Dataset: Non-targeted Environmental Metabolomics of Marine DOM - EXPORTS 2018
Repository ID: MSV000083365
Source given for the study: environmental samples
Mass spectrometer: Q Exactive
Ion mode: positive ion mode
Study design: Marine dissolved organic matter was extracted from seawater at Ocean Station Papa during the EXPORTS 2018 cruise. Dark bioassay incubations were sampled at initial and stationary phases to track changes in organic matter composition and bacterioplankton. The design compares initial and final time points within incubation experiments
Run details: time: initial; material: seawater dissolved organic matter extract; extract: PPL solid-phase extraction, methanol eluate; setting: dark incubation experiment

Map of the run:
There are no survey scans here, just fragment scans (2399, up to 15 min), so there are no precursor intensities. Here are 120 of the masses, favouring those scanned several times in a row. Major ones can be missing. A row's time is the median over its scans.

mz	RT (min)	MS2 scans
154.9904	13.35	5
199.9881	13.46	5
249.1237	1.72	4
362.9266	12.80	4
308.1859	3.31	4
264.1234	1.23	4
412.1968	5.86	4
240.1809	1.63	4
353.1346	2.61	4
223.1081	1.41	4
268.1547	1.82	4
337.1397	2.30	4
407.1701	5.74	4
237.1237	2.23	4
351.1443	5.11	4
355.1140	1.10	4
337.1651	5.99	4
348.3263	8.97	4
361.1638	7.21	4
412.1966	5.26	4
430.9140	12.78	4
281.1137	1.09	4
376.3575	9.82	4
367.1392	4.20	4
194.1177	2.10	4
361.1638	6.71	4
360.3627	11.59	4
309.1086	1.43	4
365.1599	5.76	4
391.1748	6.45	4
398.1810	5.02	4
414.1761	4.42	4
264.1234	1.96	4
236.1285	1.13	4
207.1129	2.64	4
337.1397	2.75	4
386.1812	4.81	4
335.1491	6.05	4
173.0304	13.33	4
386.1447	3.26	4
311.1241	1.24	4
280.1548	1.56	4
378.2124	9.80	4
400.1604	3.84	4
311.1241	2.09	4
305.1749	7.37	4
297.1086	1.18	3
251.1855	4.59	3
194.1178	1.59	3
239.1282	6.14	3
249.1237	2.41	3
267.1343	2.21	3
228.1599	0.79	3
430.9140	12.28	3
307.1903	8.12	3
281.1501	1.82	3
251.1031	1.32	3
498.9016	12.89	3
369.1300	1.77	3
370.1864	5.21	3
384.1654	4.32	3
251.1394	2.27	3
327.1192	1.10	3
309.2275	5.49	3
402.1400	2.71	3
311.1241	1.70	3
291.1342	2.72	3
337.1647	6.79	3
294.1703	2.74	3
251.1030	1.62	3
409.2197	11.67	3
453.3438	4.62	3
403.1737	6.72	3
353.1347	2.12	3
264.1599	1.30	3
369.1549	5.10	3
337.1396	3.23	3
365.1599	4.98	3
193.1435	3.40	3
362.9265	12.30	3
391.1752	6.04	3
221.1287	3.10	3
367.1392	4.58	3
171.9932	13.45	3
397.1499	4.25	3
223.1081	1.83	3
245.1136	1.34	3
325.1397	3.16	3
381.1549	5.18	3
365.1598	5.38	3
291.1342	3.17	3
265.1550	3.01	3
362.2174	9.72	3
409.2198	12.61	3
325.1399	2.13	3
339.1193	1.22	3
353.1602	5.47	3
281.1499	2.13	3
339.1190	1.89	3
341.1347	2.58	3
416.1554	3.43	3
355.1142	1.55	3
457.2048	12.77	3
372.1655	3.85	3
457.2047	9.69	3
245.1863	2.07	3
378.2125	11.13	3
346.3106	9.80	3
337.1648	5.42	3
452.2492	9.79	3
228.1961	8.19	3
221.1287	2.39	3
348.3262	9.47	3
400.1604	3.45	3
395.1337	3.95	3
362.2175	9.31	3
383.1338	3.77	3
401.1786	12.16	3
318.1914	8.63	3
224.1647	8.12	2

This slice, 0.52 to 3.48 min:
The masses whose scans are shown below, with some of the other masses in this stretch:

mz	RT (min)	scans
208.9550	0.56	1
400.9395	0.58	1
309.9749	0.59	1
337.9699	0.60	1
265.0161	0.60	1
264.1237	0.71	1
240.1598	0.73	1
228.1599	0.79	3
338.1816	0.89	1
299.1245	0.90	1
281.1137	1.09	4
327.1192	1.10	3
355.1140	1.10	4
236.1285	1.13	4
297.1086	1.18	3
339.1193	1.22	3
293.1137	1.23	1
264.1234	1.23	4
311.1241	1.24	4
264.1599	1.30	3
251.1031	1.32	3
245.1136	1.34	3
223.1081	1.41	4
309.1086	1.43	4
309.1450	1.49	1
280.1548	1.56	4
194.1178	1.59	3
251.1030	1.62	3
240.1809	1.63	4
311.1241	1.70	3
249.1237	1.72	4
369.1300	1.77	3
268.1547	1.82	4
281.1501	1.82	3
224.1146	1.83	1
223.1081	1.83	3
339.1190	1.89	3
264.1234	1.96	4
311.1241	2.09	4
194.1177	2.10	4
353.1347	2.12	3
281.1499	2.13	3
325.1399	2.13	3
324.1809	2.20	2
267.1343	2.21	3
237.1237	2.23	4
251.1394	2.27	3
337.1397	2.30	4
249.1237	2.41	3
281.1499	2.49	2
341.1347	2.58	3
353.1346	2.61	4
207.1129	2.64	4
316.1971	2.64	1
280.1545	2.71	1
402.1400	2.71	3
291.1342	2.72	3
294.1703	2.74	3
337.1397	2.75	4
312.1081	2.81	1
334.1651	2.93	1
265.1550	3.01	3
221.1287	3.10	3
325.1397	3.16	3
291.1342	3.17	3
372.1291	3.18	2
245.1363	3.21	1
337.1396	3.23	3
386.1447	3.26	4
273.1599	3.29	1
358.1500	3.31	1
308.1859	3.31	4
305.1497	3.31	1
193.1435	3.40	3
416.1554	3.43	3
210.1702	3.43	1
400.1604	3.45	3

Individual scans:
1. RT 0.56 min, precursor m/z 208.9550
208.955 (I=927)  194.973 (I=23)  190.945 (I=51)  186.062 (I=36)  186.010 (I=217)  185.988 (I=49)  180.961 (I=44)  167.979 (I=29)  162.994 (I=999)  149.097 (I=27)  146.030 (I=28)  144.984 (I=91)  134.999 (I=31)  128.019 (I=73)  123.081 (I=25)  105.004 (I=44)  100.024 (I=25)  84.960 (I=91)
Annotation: Reads as inorganic or metal-containing ion. This scan alone may not settle the call.

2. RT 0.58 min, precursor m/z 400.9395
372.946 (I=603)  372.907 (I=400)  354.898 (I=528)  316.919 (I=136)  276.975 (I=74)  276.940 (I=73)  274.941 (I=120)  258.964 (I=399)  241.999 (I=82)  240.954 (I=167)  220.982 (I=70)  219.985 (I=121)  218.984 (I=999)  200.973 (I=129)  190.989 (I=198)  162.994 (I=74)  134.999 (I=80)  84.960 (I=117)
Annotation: Reads as inorganic or metal-containing ion.

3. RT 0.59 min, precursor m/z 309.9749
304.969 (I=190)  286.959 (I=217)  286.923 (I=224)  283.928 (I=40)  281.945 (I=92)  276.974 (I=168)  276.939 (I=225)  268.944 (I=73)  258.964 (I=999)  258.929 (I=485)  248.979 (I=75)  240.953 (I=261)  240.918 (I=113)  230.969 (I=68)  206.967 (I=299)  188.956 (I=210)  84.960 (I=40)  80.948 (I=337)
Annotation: Reads as inorganic or metal-containing ion.

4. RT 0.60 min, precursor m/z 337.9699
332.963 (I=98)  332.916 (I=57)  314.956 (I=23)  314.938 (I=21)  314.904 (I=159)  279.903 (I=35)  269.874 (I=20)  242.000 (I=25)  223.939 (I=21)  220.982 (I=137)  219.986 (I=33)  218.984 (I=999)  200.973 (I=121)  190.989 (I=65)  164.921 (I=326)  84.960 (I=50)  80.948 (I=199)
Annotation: Reads as inorganic or metal-containing ion.

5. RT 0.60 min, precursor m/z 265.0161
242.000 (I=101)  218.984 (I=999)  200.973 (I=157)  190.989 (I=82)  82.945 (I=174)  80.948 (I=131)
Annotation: Reads as inorganic or metal-containing ion.

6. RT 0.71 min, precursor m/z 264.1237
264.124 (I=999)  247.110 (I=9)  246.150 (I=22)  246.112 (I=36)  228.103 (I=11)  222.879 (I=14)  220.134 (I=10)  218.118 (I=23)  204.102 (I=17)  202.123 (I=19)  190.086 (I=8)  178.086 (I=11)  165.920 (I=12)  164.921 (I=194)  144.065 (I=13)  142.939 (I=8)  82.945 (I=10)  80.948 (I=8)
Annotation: Ion formula probably C14H18NO4+. This scan alone may not settle the call.

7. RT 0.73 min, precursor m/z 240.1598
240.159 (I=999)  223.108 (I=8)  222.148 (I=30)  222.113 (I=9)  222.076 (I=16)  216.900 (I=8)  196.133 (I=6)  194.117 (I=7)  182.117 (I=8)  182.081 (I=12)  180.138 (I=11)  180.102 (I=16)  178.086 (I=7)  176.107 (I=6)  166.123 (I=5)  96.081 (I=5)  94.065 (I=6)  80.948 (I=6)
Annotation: Ion C13H22NO3+, likely [M+H]+ of C13H21NO3; structure open.
Ranked candidates for C13H21NO3 [M+H]+:
  isoetharine, CCC(NC(C)C)C(O)c1ccc(O)c(O)c1, p=0.20
  2-(hept-6-ynoylamino)-4-methylpentanoic acid, C#CCCCCC(=O)NC(CC(C)C)C(=O)O, p=0.03
  something else, p=0.77
Fragment ions:
  94.065 C6H8N+
  96.081 C6H10N+
  166.123 C10H16NO+ loss of C3H6O2
  176.107 C11H14NO+
  178.086 C10H12NO2+
  180.102 C10H14NO2+ loss of C3H8O
  180.138 C11H18NO+ loss of C2H4O2
  182.081 C9H12NO3+ loss of C4H10
  182.117 C10H16NO2+ loss of C3H6O
  194.117 C11H16NO2+ loss of C2H6O
  196.133 C11H18NO2+ loss of C2H4O
  222.148 C13H20NO2+ loss of H2O
  240.159 C13H22NO3+ precursor

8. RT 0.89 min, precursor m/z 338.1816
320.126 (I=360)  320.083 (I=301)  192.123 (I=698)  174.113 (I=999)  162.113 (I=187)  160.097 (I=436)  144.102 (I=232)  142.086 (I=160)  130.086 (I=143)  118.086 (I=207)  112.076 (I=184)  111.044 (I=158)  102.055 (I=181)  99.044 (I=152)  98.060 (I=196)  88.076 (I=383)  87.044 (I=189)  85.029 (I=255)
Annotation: Ion C14H28NO8+, likely [M+H]+ of C14H27NO8; structure open.
Fragment ions:
  85.029 C4H5O2+
  87.044 C4H7O2+
  88.076 C4H10NO+
  98.060 C5H8NO+
  99.044 C5H7O2+
  102.055 C4H8NO2+
  111.044 C6H7O2+
  112.076 C6H10NO+
  118.086 C5H12NO2+
  130.086 C6H12NO2+
  142.086 C7H12NO2+
  144.102 C7H14NO2+
  160.097 C7H14NO3+
  162.113 C7H16NO3+
  174.113 C8H16NO3+
  192.123 C8H18NO4+

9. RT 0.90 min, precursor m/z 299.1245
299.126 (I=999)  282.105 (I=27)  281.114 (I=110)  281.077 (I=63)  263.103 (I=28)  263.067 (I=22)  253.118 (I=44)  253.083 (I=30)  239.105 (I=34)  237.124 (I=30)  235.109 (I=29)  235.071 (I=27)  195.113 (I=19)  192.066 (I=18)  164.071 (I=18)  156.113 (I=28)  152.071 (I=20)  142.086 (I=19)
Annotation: Losses from the precursor: H2O to 281.114, CH2O2 to 253.118, C2H6O to 253.083, CH2O2 + H2O to 235.109. Low-mass fragments fit 156.113 C7H14N3O+, 152.071 C8H10NO2+, 142.086 C7H12NO2+.

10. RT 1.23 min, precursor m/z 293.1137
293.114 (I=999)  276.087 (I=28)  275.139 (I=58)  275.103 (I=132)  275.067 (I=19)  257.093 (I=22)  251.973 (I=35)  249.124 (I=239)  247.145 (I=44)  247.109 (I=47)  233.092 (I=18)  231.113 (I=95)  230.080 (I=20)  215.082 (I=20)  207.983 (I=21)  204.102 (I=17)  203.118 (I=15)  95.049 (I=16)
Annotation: Ion C14H17N2O5+, likely [M+H]+ of C14H16N2O5; structure open.
Fragment ions:
  95.049 C6H7O+
  203.118 C12H15N2O+ loss of C2H2O4
  204.102 C12H14NO2+ loss of C2H3NO3
  215.082 C12H11N2O2+ loss of C2H6O3
  230.080 C13H12NO3+ loss of CH5NO2
  231.113 C13H15N2O2+ loss of CH2O3
  233.092 C12H13N2O3+ loss of C2H4O2
  249.124 C13H17N2O3+ loss of CO2
  275.103 C14H15N2O4+ loss of H2O
  276.087 C14H14NO5+ loss of NH3
  293.114 C14H17N2O5+ precursor

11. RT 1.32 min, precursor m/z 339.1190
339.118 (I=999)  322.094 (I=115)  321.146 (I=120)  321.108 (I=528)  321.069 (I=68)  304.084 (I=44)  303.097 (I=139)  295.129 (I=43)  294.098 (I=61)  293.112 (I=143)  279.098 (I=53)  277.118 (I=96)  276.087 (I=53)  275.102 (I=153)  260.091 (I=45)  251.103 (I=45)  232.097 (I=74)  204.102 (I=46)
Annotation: Ion C15H19N2O7+, likely [M+H]+ of C15H18N2O7; structure open.
Fragment ions:
  204.102 C12H14NO2+
  232.097 C13H14NO3+
  251.103 C12H15N2O4+ loss of C3H4O3
  260.091 C14H14NO4+ loss of CH5NO3
  275.102 C14H15N2O4+ loss of CH2O2 + H2O
  276.087 C14H14NO5+ loss of CH5NO2
  277.118 C14H17N2O4+ loss of CH2O3
  279.098 C13H15N2O5+ loss of C2H4O2
  293.112 C14H17N2O5+ loss of CH2O2
  294.098 C14H16NO6+ loss of CH3NO
  295.129 C14H19N2O5+ loss of CO2
  303.097 C15H15N2O5+ loss of 2 H2O
  321.108 C15H17N2O6+ loss of H2O
  339.118 C15H19N2O7+ precursor

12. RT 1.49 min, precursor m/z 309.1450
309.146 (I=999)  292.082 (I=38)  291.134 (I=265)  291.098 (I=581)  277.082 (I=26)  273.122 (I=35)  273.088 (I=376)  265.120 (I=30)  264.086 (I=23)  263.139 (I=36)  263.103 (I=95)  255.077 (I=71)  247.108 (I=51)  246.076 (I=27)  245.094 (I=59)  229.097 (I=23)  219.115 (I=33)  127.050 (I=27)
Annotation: Ion formula C15H21N2O5+; adduct and structure open. This scan alone may not settle the call.

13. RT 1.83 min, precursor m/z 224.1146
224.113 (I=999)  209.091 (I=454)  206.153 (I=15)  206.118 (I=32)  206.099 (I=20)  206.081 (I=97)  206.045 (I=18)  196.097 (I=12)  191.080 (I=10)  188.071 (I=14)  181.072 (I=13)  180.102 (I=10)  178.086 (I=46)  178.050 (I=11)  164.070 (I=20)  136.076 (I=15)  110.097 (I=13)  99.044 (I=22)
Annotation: Ion formula probably C9H14N5O2+. The call may need more than this one scan.
Fragment ions:
  99.044 C5H7O2+
  178.086 C8H10N4O+•
  209.091 C8H11N5O2+•
  224.113 C9H14N5O2+ precursor

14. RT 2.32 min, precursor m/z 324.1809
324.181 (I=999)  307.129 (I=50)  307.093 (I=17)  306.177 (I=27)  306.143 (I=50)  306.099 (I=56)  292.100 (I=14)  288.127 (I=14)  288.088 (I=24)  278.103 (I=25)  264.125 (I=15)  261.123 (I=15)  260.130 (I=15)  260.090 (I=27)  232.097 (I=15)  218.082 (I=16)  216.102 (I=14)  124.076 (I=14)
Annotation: Ion formula C17H26NO5+; adduct and structure open. Another ion of the same compound would help confirm this.

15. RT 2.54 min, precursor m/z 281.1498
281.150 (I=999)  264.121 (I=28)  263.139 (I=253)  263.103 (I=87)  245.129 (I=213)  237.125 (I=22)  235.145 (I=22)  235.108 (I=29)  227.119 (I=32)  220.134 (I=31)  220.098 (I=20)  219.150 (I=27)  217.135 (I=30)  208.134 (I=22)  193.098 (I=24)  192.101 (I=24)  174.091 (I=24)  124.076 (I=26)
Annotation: Ion formula C14H21N2O4+; adduct and structure open. This scan alone may not settle the call.
Fragment ions:
  124.076 C7H10NO+
  174.091 C11H12NO+
  192.101 C11H14NO2+ loss of C3H7NO2
  193.098 C10H13N2O2+ loss of C4H8O2
  208.134 C12H18NO2+ loss of C2H3NO2
  219.150 C13H19N2O+ loss of CH2O3
  220.098 C12H14NO3+ loss of C2H7NO
  220.134 C13H18NO2+ loss of CH3NO2
  227.119 C14H15N2O+ loss of 3 H2O
  235.108 C12H15N2O3+ loss of C2H6O
  245.129 C14H17N2O2+ loss of 2 H2O
  263.139 C14H19N2O3+ loss of H2O
  281.150 C14H21N2O4+ precursor

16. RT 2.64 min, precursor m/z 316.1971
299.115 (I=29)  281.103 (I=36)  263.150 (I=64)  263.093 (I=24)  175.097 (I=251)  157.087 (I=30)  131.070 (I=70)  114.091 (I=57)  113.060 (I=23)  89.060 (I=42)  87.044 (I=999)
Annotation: Ion formula probably C12H30NO8+.
Fragment ions:
  87.044 C4H7O2+
  89.060 C4H9O2+
  131.070 C6H11O3+
  263.150 C12H23O6+ loss of 2 H2O + NH3

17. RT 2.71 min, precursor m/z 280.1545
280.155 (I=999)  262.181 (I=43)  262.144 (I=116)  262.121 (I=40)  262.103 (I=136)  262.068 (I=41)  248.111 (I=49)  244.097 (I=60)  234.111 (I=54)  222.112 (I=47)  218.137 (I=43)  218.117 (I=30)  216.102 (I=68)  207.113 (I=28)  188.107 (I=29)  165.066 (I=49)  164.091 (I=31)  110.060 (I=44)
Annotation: Ion formula probably C15H22NO4+.

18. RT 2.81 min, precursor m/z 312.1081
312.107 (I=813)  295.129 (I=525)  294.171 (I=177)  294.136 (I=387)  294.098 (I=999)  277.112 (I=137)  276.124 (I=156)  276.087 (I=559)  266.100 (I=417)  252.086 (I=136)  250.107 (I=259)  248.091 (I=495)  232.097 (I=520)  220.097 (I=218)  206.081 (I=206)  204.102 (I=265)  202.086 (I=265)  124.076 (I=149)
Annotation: Ion C14H18NO7+, likely [M+H]+ of C14H17NO7; structure open.
Fragment ions:
  124.076 C7H10NO+
  202.086 C12H12NO2+
  204.102 C12H14NO2+
  206.081 C11H12NO3+
  220.097 C12H14NO3+ loss of C2H4O4
  232.097 C13H14NO3+ loss of CH4O4
  248.091 C13H14NO4+ loss of CH2O2 + H2O
  250.107 C13H16NO4+ loss of CH2O3
  252.086 C12H14NO5+ loss of C2H4O2
  276.087 C14H14NO5+ loss of 2 H2O
  294.098 C14H16NO6+ loss of H2O
  312.107 C14H18NO7+ precursor

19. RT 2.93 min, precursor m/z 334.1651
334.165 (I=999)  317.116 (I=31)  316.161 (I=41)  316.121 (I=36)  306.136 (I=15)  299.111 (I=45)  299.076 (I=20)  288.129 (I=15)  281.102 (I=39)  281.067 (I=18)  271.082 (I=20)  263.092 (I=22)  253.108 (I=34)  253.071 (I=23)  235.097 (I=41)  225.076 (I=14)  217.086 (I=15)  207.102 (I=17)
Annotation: Ion formula probably C18H24NO5+.

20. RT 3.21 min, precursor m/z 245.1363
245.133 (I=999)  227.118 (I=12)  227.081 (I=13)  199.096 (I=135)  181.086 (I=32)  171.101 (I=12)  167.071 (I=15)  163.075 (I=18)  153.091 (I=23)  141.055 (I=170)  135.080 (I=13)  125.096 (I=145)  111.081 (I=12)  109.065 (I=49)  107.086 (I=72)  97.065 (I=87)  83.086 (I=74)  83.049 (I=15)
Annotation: Low-mass fragments fit 171.101 C9H15O3+, 107.086 C8H11+, 83.086 C6H11+.

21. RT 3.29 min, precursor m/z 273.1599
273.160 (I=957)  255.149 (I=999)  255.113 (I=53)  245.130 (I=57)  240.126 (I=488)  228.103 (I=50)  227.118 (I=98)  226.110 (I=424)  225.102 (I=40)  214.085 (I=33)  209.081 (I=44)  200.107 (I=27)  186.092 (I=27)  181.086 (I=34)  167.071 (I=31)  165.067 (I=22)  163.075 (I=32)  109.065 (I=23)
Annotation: Ion formula C16H21N2O2+; adduct and structure open.
Fragment ions:
  225.102 C14H13N2O+
  226.110 C14H14N2O+•
  227.118 C14H15N2O+ loss of C2H6O
  240.126 C15H16N2O+•
  255.149 C16H19N2O+ loss of H2O
  273.160 C16H21N2O2+ precursor

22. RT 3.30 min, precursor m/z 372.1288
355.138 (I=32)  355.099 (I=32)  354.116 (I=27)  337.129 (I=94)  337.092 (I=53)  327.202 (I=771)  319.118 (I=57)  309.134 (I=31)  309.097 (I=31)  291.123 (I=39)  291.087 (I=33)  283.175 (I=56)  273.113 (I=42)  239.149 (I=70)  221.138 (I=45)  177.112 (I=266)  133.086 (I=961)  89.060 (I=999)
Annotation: Ion C16H22NO9+, likely [M+NH4]+ of C16H18O9; structure open.
Fragment ions:
  89.060 C4H9O2+
  133.086 C6H13O3+
  177.112 C8H17O4+
  337.092 C16H17O8+ loss of H2O + NH3

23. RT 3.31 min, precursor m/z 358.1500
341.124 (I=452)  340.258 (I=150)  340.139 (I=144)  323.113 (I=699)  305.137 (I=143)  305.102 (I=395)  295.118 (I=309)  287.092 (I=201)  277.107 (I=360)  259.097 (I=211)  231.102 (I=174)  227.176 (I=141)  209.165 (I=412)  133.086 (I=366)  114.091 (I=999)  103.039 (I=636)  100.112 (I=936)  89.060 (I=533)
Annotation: Ion formula C16H24NO8+; adduct and structure open.
Fragment ions:
  89.060 C4H9O2+
  103.039 C4H7O3+
  133.086 C6H13O3+
  231.102 C14H15O3+
  259.097 C15H15O4+
  277.107 C15H17O5+
  287.092 C16H15O5+
  295.118 C15H19O6+ loss of CH5NO2
  305.102 C16H17O6+ loss of 2 H2O + NH3
  323.113 C16H19O7+ loss of H2O + NH3
  340.139 C16H22NO7+ loss of H2O
  341.124 C16H21O8+ loss of NH3

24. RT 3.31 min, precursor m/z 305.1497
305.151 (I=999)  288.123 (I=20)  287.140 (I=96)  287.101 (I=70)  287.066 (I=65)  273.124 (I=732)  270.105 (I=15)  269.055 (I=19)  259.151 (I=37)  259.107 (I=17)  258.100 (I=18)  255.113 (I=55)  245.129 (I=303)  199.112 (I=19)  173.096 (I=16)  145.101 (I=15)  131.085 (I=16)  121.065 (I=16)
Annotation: Ion formula C16H21N2O4+; adduct and structure open.
Fragment ions:
  245.129 C14H17N2O2+ loss of C2H4O2
  255.113 C15H15N2O2+
  273.124 C15H17N2O3+ loss of CH4O
  305.151 C16H21N2O4+ precursor

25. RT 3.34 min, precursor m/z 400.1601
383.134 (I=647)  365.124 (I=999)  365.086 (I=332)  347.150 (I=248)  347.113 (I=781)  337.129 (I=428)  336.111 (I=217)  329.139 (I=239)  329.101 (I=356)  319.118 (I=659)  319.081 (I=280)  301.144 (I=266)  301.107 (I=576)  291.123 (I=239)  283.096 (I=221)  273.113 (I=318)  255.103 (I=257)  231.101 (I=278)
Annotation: Ion C18H26NO9+, likely [M+NH4]+ of C18H22O9; structure open.
Fragment ions:
  231.101 C14H15O3+
  255.103 C16H15O3+
  273.113 C16H17O4+
  283.096 C17H15O4+
  291.123 C16H19O5+
  301.107 C17H17O5+
  319.081 C16H15O7+
  319.118 C17H19O6+
  329.101 C18H17O6+
  337.129 C17H21O7+ loss of CH5NO2
  347.113 C18H19O7+ loss of 2 H2O + NH3
  365.124 C18H21O8+ loss of H2O + NH3
  383.134 C18H23O9+ loss of NH3

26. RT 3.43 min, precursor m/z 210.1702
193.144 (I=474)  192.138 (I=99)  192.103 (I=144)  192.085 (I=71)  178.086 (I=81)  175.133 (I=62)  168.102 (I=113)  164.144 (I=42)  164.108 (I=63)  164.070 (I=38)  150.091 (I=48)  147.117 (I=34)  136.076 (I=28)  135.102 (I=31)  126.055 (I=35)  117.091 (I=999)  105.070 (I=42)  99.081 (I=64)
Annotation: Ion C9H24NO4+, likely [M+NH4]+ of C9H20O4; structure open. Class: Organooxygen compounds. This scan alone may not settle the call.
Fragment ions:
  99.081 C6H11O+
  105.070 C8H9+
  117.091 C6H13O2+
  175.133 C9H19O3+ loss of H2O + NH3
  193.144 C9H21O4+ loss of NH3

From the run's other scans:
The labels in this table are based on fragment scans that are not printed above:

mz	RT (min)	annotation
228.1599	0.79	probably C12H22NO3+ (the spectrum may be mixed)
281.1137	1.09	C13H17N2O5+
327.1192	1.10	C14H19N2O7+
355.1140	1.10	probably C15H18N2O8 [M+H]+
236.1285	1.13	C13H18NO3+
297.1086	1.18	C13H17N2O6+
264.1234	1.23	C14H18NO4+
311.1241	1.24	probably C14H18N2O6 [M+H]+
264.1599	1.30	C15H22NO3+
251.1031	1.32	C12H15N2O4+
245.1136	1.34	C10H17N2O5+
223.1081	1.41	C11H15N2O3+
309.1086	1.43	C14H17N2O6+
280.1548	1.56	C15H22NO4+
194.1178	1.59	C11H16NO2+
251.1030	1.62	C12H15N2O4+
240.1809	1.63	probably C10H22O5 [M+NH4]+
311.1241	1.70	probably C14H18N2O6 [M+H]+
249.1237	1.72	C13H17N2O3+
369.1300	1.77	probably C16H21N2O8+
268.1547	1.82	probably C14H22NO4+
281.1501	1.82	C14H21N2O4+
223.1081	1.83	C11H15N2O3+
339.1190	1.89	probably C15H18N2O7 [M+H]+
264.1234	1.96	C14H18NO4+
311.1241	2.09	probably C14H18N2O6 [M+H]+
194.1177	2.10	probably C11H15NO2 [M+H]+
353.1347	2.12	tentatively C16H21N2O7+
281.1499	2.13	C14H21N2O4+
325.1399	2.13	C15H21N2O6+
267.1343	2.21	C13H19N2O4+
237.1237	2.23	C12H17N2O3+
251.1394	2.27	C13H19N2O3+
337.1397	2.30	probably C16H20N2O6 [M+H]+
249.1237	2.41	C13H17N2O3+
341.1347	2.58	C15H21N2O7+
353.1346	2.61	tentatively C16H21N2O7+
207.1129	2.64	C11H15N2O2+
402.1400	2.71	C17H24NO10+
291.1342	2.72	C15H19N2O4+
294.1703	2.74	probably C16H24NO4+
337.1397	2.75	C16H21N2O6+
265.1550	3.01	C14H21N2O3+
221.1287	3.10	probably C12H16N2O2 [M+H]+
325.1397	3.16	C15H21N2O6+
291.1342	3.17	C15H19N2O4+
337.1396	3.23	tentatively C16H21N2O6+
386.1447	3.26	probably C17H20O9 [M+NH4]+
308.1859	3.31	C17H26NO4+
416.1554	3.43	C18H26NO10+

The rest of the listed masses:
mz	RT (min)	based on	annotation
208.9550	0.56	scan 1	probably an inorganic or metal-containing ion
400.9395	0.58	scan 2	probably an inorganic or metal-containing ion
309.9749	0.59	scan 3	probably an inorganic or metal-containing ion
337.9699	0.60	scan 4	probably an inorganic or metal-containing ion
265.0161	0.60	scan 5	probably an inorganic or metal-containing ion
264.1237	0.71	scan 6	tentatively C14H18NO4+
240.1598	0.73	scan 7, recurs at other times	probably C13H21NO3 [M+H]+ (perhaps background, or a peak's tail)
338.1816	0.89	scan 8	probably C14H27NO8 [M+H]+
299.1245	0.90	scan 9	unknown
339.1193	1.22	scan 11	probably C15H18N2O7 [M+H]+
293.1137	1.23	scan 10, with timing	probably [M+H-H2O]+ of the molecule that gives 311.1241 (C14H18N2O6)
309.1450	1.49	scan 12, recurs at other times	probably C15H21N2O5+ (perhaps background, or a peak's tail)
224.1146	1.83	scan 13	tentatively C9H14N5O2+
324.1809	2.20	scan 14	probably C17H26NO5+
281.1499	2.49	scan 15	probably C14H21N2O4+
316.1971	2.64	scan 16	tentatively C12H30NO8+
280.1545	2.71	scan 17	tentatively C15H22NO4+
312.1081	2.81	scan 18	probably C14H17NO7 [M+H]+
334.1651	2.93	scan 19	tentatively C18H24NO5+
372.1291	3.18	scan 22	probably C16H18O9 [M+NH4]+
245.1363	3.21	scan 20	unknown
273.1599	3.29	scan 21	C16H21N2O2+
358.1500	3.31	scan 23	C16H24NO8+
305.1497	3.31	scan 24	C16H21N2O4+
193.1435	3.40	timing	probably [M+H]+ of the molecule that gives 210.1702 (C9H20O4)
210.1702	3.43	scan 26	probably C9H20O4 [M+NH4]+
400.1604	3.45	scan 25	probably C18H22O9 [M+NH4]+

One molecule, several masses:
- At 1.24 min, 2 masses probably come from one molecule, C14H18N2O6: 311.1241 [M+H]+ and 293.1137 [M+H-H2O]+.
- At 3.43 min, 2 masses probably come from one molecule, C9H20O4: 210.1702 [M+NH4]+ and 193.1435 [M+H]+.